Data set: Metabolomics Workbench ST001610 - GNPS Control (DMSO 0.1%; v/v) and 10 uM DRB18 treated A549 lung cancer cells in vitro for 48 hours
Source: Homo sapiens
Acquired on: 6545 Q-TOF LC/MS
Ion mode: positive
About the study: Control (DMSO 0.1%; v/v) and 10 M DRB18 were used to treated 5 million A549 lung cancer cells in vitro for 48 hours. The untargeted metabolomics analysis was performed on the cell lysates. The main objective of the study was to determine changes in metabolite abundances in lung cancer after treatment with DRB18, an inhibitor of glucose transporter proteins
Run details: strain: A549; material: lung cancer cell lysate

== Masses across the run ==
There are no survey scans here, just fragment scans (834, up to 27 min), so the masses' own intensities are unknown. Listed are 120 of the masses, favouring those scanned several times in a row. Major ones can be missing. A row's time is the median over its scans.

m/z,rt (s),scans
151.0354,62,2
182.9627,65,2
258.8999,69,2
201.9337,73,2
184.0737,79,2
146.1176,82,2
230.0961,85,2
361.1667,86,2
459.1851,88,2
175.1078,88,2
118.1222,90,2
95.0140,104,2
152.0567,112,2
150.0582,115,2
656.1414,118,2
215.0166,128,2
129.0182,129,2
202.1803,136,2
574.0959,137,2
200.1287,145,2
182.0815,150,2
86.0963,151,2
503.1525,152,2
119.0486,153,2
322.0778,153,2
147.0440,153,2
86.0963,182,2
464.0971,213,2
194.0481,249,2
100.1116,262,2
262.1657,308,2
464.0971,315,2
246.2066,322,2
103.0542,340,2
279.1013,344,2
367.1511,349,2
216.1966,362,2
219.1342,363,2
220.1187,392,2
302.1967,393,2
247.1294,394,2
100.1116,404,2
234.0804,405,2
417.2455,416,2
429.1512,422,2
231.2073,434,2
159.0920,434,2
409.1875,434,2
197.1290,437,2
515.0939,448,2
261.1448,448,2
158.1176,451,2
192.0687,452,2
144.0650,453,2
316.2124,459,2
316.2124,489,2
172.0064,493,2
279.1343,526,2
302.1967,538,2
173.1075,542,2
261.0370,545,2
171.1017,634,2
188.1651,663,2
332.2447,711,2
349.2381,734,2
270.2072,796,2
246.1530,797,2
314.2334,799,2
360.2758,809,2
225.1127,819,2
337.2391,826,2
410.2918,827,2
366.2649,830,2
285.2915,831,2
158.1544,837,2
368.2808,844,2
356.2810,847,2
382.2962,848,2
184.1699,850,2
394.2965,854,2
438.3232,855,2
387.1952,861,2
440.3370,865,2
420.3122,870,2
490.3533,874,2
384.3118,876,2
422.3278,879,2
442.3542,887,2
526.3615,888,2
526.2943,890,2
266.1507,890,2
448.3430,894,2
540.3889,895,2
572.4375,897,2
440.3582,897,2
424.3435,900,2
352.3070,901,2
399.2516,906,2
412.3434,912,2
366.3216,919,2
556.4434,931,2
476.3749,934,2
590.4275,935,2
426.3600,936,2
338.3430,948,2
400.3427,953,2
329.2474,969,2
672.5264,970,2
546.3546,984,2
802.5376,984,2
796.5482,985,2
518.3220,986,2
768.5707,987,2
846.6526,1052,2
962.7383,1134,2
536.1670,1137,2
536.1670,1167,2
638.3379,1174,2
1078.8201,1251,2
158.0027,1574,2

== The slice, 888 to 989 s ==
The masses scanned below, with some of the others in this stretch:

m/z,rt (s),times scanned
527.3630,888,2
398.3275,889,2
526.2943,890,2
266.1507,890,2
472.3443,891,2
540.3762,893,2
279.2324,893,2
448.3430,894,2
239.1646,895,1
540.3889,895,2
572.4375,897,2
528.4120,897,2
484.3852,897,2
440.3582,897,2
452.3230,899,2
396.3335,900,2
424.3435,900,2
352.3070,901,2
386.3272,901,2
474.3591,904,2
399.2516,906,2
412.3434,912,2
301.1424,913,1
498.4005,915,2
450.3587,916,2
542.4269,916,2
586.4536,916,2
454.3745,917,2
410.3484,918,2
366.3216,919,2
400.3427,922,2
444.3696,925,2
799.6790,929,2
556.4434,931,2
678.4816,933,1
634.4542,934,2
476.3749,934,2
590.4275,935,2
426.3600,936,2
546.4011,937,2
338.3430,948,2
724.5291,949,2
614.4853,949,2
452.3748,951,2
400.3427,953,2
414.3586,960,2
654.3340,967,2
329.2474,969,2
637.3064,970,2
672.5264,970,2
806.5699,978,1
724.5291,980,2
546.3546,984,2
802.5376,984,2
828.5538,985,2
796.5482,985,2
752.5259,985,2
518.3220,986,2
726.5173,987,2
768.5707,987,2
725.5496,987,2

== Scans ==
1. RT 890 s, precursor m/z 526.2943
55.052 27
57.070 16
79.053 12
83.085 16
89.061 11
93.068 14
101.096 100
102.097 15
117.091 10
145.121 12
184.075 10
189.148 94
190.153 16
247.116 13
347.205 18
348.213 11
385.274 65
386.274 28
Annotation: Tentative composition C27H45NO7P+. (p = 0.80).
Peak assignments: 57.070 = C4H9+; 83.085 = C6H11+; 101.096 = C6H13O+; 117.091 = C6H13O2+; 145.121 = C8H17O2+; 184.075 = C12H10NO+; 189.148 = C10H21O3+; 385.274 = C25H37O3+

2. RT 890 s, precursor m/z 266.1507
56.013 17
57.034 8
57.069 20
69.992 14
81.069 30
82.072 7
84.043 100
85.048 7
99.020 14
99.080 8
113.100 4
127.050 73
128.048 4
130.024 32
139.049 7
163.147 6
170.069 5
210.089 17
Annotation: C13H20N3O3+; most likely C13H19N3O3 as [M+H]+. No structure assigned. (p = 0.73).
Structure candidates for C13H19N3O3 [M+H]+, most likely first: C=CCn1c(=O)n(CC=C)c(=O)n(C(C)(C)C)c1=O (in silico), p=10%; 1-butyl-3,5-bis(prop-2-enyl)-1,3,5-triazinane-2,4,6-trione, C=CCn1c(=O)n(CC=C)c(=O)n(CCCC)c1=O, p=4%; not listed, p=86%
Peak assignments: 56.013 = C2H2NO+; 57.034 = C3H5O+; 57.069 = C4H9+; 69.992 = C2NO2+; 81.069 = C6H9+; 84.043 = C4H6NO+; 99.080 = C6H11O+; 127.050 = C5H7N2O2+; 130.024 = C3H4N3O3+; 139.049 = C6H7N2O2+

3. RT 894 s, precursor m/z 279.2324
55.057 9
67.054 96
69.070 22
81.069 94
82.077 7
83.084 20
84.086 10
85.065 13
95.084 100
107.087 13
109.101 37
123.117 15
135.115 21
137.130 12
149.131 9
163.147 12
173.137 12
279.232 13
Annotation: Composition C18H31O2+; not identified further. A better scan would help confirm this. (p = 0.98).
Peak assignments: 67.054 = C5H7+; 69.070 = C5H9+; 81.069 = C6H9+; 85.065 = C5H9O+; 95.084 = C7H11+; 109.101 = C8H13+; 123.117 = C9H15+; 279.232 = C18H31O2+ precursor

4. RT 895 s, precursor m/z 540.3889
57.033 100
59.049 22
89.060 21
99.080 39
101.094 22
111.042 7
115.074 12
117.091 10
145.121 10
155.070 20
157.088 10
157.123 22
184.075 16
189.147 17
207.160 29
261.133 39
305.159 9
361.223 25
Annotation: Small ions: 157.123 C9H17O2+, 89.060 C4H9O2+, 59.049 C3H7O+, 57.033 C3H5O+.

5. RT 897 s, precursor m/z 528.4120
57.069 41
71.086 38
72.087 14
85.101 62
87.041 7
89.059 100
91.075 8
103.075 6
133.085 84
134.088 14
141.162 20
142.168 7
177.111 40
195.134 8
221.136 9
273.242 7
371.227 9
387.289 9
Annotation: [M+NH4]+ of C26H54O9; a weak lead is CCCCCCCCCCOCCOCCOCCOCCOCCOCCOCCOCCO or something close to it. (p = 0.68).
Peak assignments: 57.069 = C4H9+; 71.086 = C5H11+; 85.101 = C6H13+; 89.059 = C4H9O2+; 91.075 = C4H11O2+; 103.075 = C5H11O2+; 133.085 = C6H13O3+; 177.111 = C8H17O4+; 273.242 = C16H33O3+; 371.227 = C16H35O9+

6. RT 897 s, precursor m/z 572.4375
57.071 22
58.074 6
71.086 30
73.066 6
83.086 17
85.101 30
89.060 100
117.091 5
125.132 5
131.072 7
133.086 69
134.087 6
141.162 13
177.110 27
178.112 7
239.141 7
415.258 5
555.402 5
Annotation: [M+NH4]+ of C28H58O10; a weak lead is CCCCCCCCCCOCCOCCOCCOCCOCCOCCOCCOCCOCCO or something close to it. (p = 0.52). Class: Organooxygen compounds.
Peak assignments: 57.071 = C4H9+; 71.086 = C5H11+; 83.086 = C6H11+; 85.101 = C6H13+; 89.060 = C4H9O2+; 117.091 = C6H13O2+; 125.132 = C9H17+; 133.086 = C6H13O3+

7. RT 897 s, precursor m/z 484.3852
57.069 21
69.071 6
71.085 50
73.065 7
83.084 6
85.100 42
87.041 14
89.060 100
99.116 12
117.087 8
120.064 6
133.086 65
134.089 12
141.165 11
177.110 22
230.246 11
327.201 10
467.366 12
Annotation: [M+NH4]+ of C24H50O8; a weak lead is CCCCCCCCCCOCCOCCOCCOCCOCCOCCOCCO or something close to it. (p = 0.64). Class: Organooxygen compounds.
Peak assignments: 57.069 = C4H9+; 69.071 = C5H9+; 71.085 = C5H11+; 73.065 = C4H9O+; 89.060 = C4H9O2+; 99.116 = C7H15+; 133.086 = C6H13O3+; 230.246 = C14H32NO+; 327.201 = C14H31O8+

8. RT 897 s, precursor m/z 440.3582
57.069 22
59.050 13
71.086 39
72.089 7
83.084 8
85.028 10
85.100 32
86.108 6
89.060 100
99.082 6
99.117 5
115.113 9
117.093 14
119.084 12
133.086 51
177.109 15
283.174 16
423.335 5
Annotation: [M+NH4]+ of C22H46O7; a weak lead is CCCCCCCCCCOCCOCCOCCOCCOCCOCCO or something close to it. (p = 0.60).
Peak assignments: 57.069 = C4H9+; 59.050 = C3H7O+; 71.086 = C5H11+; 85.028 = C4H5O2+; 85.100 = C6H13+; 89.060 = C4H9O2+; 99.117 = C7H15+; 133.086 = C6H13O3+; 283.174 = C12H27O7+

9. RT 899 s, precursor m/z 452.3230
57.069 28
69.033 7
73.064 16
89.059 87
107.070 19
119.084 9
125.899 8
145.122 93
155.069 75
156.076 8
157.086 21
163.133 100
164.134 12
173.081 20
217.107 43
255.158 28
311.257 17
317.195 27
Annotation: [M+NH4]+ of C22H42O8; best candidate, uncertain: Bis[2-(2-butoxyethoxy)ethyl] hexandioate, CCCCOCCOCCOC(=O)CCCCC(=O)OCCOCCOCCCC. (p = 0.69).
Structure candidates for C22H42O8 [M+NH4]+, most likely first: Bis[2-(2-butoxyethoxy)ethyl] hexandioate, CCCCOCCOCCOC(=O)CCCCC(=O)OCCOCCOCCCC, p=69%; not listed, p=31%
Peak assignments: 57.069 = C4H9+; 69.033 = C4H5O+; 89.059 = C4H9O2+; 107.070 = C4H11O3+; 145.122 = C8H17O2+; 157.086 = C8H13O3+; 163.133 = C8H19O3+; 173.081 = C8H13O4+; 217.107 = C10H17O5+; 311.257 = C19H35O3+

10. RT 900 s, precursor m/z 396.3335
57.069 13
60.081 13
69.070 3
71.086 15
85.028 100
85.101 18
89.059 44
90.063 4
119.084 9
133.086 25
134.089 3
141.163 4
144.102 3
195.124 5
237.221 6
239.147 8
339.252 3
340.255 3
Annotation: Tentative composition C20H46NO6+. This spectrum alone may not be enough to confirm it. (p = 0.59).
Structure candidates for C20H42O6 [M+NH4]+, most likely first: 2-[2-[2-[2-(2-decoxyethoxy)ethoxy]ethoxy]ethoxy]ethanol, CCCCCCCCCCOCCOCCOCCOCCOCCO, p=30%; CCCCC(C)CCCCOCCOCCOCCOCCOCCO, p=3%; not listed, p=67%
Peak assignments: 57.069 = C4H9+; 71.086 = C5H11+; 85.028 = C4H5O2+; 85.101 = C6H13+; 89.059 = C4H9O2+; 133.086 = C6H13O3+; 141.163 = C10H21+; 239.147 = C10H23O6+

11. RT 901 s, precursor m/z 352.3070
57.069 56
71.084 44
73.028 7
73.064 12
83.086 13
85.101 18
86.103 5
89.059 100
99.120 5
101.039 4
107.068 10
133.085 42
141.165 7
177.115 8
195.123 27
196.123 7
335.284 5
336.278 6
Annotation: [M+NH4]+ of C18H38O5; a weak lead is 2-[2-[2-(2-decoxyethoxy)ethoxy]ethoxy]ethanol, CCCCCCCCCCOCCOCCOCCOCCO or something close to it. (p = 0.56).
Peak assignments: 57.069 = C4H9+; 73.028 = C3H5O2+; 73.064 = C4H9O+; 83.086 = C6H11+; 85.101 = C6H13+; 195.123 = C8H19O5+

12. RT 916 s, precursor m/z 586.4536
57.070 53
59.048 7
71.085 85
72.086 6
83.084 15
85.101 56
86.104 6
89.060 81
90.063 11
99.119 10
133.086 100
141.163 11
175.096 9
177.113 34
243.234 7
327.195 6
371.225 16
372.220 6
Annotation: [M+NH4]+ of C29H60O10; a weak lead is CCCCCCCCCCCOCCOCCOCCOCCOCCOCCOCCOCCOCCO or something close to it. (p = 0.59).
Peak assignments: 57.070 = C4H9+; 59.048 = C3H7O+; 71.085 = C5H11+; 85.101 = C6H13+; 89.060 = C4H9O2+; 133.086 = C6H13O3+; 141.163 = C10H21+; 175.096 = C8H15O4+; 177.113 = C8H17O4+; 371.225 = C16H35O9+

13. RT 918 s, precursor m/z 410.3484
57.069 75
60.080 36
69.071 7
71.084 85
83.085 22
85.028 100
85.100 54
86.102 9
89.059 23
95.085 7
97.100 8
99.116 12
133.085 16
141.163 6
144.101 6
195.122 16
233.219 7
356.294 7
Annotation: Small ions: 141.163 C10H21+, 97.100 C7H13+, 95.085 C7H11+, 89.059 C4H9O2+, 85.100 C6H13+, 85.028 C4H5O2+, 83.085 C6H11+, 71.084 C5H11+, 60.080 C3H10N+, 57.069 C4H9+.

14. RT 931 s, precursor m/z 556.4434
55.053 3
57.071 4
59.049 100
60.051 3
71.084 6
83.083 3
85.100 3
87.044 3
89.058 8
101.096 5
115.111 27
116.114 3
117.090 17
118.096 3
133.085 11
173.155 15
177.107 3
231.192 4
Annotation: [M+NH4]+ of C28H58O9; a weak lead is Octaethylene glycol monododecyl ether, CCCCCCCCCCCCOCCOCCOCCOCCOCCOCCOCCOCCO or something close to it. A better scan would help confirm this. (p = 0.70).
Peak assignments: 59.049 = C3H7O+; 101.096 = C6H13O+; 115.111 = C7H15O+; 133.085 = C6H13O3+

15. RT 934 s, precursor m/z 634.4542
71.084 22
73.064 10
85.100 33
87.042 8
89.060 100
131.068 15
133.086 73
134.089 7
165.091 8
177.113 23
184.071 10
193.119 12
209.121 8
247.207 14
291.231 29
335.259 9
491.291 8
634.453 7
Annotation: [M+NH4]+ of C33H60O10; best candidate, uncertain: Nonoxynol-9, CCCCCCCCCc1ccc(OCCOCCOCCOCCOCCOCCOCCOCCOCCO)cc1. (p = 0.52).
Structure candidates for C33H60O10 [M+NH4]+, most likely first: Nonoxynol-9, CCCCCCCCCc1ccc(OCCOCCOCCOCCOCCOCCOCCOCCOCCO)cc1, p=52%; CCCCCCC(C)(C)c1ccc(OCCOCCOCCOCCOCCOCCOCCOCCOCCO)cc1, p=8%; CCC(C)CC(C)(CC)c1ccc(OCCOCCOCCOCCOCCOCCOCCOCCOCCO)cc1, p=6%; CCC(C)CCC(CC)c1ccc(OCCOCCOCCOCCOCCOCCOCCOCCOCCO)cc1, p=6%; not listed, p=28%
Peak assignments: 73.064 = C4H9O+; 89.060 = C4H9O2+; 133.086 = C6H13O3+; 165.091 = C10H13O2+; 291.231 = C19H31O2+; 335.259 = C21H35O3+; 634.453 = C33H64NO10+ precursor

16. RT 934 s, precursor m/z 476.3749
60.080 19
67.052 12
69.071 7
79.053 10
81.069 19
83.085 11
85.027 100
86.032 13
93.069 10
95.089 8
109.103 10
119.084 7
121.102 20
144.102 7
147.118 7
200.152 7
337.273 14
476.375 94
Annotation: Tentative composition C29H50NO4+. A better scan would help confirm this.

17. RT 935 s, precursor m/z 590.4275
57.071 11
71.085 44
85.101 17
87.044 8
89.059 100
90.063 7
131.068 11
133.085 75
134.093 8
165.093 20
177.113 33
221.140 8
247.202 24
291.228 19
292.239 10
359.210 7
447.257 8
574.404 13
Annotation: [M+NH4]+ of C31H56O9; a weak lead is CCCCCCCCCc1ccc(OCCOCCOCCOCCOCCOCCOCCOCCO)cc1 or something close to it. (p = 0.52).
Structure candidates for C31H56O9 [M+NH4]+, most likely first: CCCCCCCCCc1ccc(OCCOCCOCCOCCOCCOCCOCCOCCO)cc1, p=42%; CCCCCCC(C)(C)c1ccc(OCCOCCOCCOCCOCCOCCOCCOCCO)cc1, p=7%; CCC(C)CCC(CC)c1ccc(OCCOCCOCCOCCOCCOCCOCCOCCO)cc1, p=3%; not listed, p=48%
Peak assignments: 71.085 = C5H11+; 85.101 = C6H13+; 87.044 = C4H7O2+; 292.239 = C19H32O2+•; 447.257 = C22H39O9+

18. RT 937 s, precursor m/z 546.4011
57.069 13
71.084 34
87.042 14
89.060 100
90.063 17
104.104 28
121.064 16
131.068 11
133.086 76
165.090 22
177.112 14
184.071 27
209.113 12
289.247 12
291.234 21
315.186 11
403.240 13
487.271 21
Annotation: C29H56NO8+; most likely C29H52O8 as [M+NH4]+. No structure assigned. A better scan would help confirm this. (p = 0.89).
Structure candidates for C29H52O8 [M+NH4]+, most likely first: CCCCCCCCCc1ccc(OCCOCCOCCOCCOCCOCCOCCO)cc1, p=40%; CCCCCCC(C)(C)c1ccc(OCCOCCOCCOCCOCCOCCOCCO)cc1, p=4%; CCC(C)CCC(CC)c1ccc(OCCOCCOCCOCCOCCOCCOCCO)cc1, p=4%; CC(C)CCCCCCc1ccc(OCCOCCOCCOCCOCCOCCOCCO)cc1, p=3%; not listed, p=49%
Peak assignments: 57.069 = C4H9+; 121.064 = C8H9O+; 165.090 = C10H13O2+

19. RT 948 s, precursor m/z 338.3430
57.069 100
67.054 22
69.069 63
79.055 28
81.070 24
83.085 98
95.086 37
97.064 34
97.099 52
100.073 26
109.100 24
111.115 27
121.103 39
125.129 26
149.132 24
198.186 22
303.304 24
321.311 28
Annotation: Tentative composition C22H44NO+. A better scan would help confirm this.

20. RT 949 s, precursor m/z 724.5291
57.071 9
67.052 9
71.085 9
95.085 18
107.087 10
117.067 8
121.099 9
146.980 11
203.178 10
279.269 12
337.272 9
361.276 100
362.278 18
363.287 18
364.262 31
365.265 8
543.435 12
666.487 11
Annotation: C41H75NO7P+; most likely C41H74NO7P as [M+H]+. No structure assigned. (p = 0.88).
Peak assignments: 57.071 = C4H9+; 71.085 = C5H11+; 95.085 = C7H11+; 279.269 = C19H35O+; 337.272 = C21H37O3+; 361.276 = C26H35N+•; 363.287 = C23H39O3+; 666.487 = C38H69NO6P+ (loss of C3H6O)

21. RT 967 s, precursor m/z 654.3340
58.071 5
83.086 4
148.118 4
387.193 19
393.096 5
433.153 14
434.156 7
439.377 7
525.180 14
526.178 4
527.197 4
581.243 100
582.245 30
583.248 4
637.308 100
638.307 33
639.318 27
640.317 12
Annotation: Tentative composition C33H54NO8P2+. This spectrum alone may not be enough to confirm it. (p = 0.69).
Structure candidates for C33H50O8P2 [M+NH4]+, most likely first: CC(C)(C)c1ccc(OP2(=O)OCC3(CO2)COP(=O)(Oc2ccc(C(C)(C)C)cc2C(C)(C)C)OC3)c(C(C)(C)C)c1, p=34%; not listed, p=66%
Peak assignments: 433.153 = C19H31O7P2+; 439.377 = C27H51O4+; 525.180 = C25H35O8P2+; 581.243 = C29H43O8P2+ (loss of C4H11N); 637.308 = C33H51O8P2+ (loss of NH3); 640.317 = C32H52NO8P2+ (loss of CH2)

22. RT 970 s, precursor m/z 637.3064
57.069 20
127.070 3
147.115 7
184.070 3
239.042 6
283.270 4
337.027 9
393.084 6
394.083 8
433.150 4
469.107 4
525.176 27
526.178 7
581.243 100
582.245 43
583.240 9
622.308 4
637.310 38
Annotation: Precursor loses C4H8 to 581.243. Small ions: 57.069 C4H9+.

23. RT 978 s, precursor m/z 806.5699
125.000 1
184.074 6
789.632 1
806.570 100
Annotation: Composition C46H81NO8P+; not identified further.

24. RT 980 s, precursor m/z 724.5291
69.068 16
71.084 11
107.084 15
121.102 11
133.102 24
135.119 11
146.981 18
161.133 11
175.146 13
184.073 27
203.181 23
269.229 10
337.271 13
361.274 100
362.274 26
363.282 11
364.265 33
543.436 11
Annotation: Probably PE O-36:5, C41H74NO7P, as [M+H]+. (p = 0.87).
Peak assignments: 133.102 = C10H13+; 161.133 = C12H17+; 184.073 = C5H15NO4P+; 361.274 = C23H37O3+

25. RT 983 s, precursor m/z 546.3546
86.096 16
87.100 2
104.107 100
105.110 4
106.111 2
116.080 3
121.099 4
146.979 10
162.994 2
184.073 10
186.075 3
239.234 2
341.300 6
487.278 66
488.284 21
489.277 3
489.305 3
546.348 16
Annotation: C26H54NNaO7P+; most likely C26H54NO7P as [M+Na]+. No structure assigned. (p = 0.96).
Peak assignments: 86.096 = C5H12N+; 104.107 = C5H14NO+; 487.278 = C23H45NaO7P+ (loss of C3H9N); 546.348 = C26H54NNaO7P+ precursor

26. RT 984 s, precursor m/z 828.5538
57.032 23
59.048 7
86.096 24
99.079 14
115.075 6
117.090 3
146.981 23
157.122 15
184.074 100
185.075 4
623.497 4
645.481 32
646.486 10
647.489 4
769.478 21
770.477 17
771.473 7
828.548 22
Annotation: Tentative composition C46H80NNaO8P+. (p = 0.63). Class: Glycerophospholipids.
Peak assignments: 86.096 = C5H12N+; 115.075 = C6H11O2+; 146.981 = C2H5NaO4P+; 157.122 = C9H17O2+; 769.478 = C43H71NaO8P+ (loss of C3H9N); 828.548 = C46H80NNaO8P+ precursor

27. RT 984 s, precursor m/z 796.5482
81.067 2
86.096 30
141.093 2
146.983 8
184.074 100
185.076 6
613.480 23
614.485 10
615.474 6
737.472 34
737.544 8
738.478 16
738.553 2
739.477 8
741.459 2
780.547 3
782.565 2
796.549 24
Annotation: Tentative composition C42H80NNaO9P+. (p = 0.64).
Peak assignments: 86.096 = C5H12N+; 146.983 = C4H4O4P+; 737.472 = C39H71NaO9P+ (loss of C3H9N); 737.544 = C41H79NaO7P+ (loss of CHNO2); 738.478 = C39H72NaO9P+•; 796.549 = C42H80NNaO9P+ precursor

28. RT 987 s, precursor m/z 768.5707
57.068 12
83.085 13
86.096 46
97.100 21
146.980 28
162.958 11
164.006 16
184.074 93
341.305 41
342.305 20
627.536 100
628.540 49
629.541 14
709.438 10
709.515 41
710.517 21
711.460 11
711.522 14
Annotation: Small ions: 86.096 C5H12N+, 83.085 C6H11+.

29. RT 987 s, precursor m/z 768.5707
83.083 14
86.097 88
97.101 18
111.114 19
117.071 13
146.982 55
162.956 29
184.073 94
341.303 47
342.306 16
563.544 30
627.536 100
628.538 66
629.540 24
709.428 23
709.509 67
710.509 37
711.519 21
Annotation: Small ions: 97.101 C7H13+, 86.097 C5H12N+.

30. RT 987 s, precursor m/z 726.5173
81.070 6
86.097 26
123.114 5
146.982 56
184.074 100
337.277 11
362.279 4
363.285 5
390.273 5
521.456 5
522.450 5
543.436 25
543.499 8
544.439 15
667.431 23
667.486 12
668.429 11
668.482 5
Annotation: Small ions: 86.097 C5H12N+, 81.070 C6H9+.

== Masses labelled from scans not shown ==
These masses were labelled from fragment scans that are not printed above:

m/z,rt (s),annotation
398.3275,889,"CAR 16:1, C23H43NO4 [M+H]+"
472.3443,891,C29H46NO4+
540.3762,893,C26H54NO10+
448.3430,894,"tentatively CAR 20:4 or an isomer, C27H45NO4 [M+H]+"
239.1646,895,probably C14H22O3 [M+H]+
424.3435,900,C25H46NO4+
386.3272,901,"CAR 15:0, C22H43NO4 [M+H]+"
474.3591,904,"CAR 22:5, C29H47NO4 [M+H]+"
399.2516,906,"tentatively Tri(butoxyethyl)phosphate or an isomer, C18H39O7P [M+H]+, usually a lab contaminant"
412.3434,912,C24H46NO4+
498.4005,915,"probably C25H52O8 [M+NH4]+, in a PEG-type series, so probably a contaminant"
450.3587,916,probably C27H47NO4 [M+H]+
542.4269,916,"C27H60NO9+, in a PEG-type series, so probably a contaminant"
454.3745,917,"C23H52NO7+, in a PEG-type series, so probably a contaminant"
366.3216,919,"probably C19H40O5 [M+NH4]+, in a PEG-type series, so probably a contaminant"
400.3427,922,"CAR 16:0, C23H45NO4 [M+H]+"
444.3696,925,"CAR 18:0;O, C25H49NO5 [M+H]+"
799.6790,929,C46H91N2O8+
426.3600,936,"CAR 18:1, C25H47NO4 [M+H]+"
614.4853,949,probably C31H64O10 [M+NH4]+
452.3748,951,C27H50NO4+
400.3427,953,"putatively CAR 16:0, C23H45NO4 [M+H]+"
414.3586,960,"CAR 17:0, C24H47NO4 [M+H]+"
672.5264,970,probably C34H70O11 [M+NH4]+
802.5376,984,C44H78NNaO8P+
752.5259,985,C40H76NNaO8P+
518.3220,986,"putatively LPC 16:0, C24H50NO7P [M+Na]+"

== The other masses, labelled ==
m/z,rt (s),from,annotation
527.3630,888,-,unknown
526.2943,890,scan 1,tentatively C27H45NO7P+
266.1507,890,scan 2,probably C13H19N3O3 [M+H]+
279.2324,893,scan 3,probably C18H31O2+
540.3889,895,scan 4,unknown
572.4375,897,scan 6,"tentatively CCCCCCCCCCOCCOCCOCCOCCOCCOCCOCCOCCOCCO or an isomer, C28H58O10 [M+NH4]+, usually a lab contaminant"
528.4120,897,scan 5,"tentatively CCCCCCCCCCOCCOCCOCCOCCOCCOCCOCCOCCO or an isomer, C26H54O9 [M+NH4]+, usually a lab contaminant"
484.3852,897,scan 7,"tentatively CCCCCCCCCCOCCOCCOCCOCCOCCOCCOCCO or an isomer, C24H50O8 [M+NH4]+, usually a lab contaminant"
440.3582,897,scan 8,"tentatively CCCCCCCCCCOCCOCCOCCOCCOCCOCCO or an isomer, C22H46O7 [M+NH4]+, usually a lab contaminant"
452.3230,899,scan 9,"tentatively Bis[2-(2-butoxyethoxy)ethyl] hexandioate, C22H42O8 [M+NH4]+, usually a lab contaminant"
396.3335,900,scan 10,"tentatively C20H46NO6+, in a PEG-type series, so probably a contaminant"
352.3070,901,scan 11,"tentatively 2-[2-[2-(2-decoxyethoxy)ethoxy]ethoxy]ethanol or an isomer, C18H38O5 [M+NH4]+, usually a lab contaminant"
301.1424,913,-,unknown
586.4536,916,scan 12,"tentatively CCCCCCCCCCCOCCOCCOCCOCCOCCOCCOCCOCCOCCO or an isomer, C29H60O10 [M+NH4]+, usually a lab contaminant"
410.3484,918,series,"probably an ethoxylated polymer, in a series 44.026 Da apart in neutral mass"
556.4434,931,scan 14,"tentatively Octaethylene glycol monododecyl ether or an isomer, C28H58O9 [M+NH4]+, usually a lab contaminant"
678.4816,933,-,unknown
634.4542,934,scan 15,"tentatively Nonoxynol-9, C33H60O10 [M+NH4]+, usually a lab contaminant"
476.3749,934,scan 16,tentatively C29H50NO4+
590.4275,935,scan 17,"tentatively CCCCCCCCCc1ccc(OCCOCCOCCOCCOCCOCCOCCOCCO)cc1 or an isomer, C31H56O9 [M+NH4]+, usually a lab contaminant"
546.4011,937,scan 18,probably C29H52O8 [M+NH4]+
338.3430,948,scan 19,tentatively C22H44NO+
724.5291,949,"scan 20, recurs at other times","probably C41H74NO7P [M+H]+ (perhaps background, or a peak's tail)"
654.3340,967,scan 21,tentatively C33H54NO8P2+
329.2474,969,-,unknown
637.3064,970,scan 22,unknown
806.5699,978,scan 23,probably C46H81NO8P+
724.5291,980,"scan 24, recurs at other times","likely PE O-36:5, C41H74NO7P [M+H]+ (perhaps background, or a peak's tail)"
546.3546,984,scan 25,probably C26H54NO7P [M+Na]+
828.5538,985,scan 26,tentatively C46H80NNaO8P+
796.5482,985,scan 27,tentatively C42H80NNaO9P+
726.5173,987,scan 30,unknown
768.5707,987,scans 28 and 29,unknown
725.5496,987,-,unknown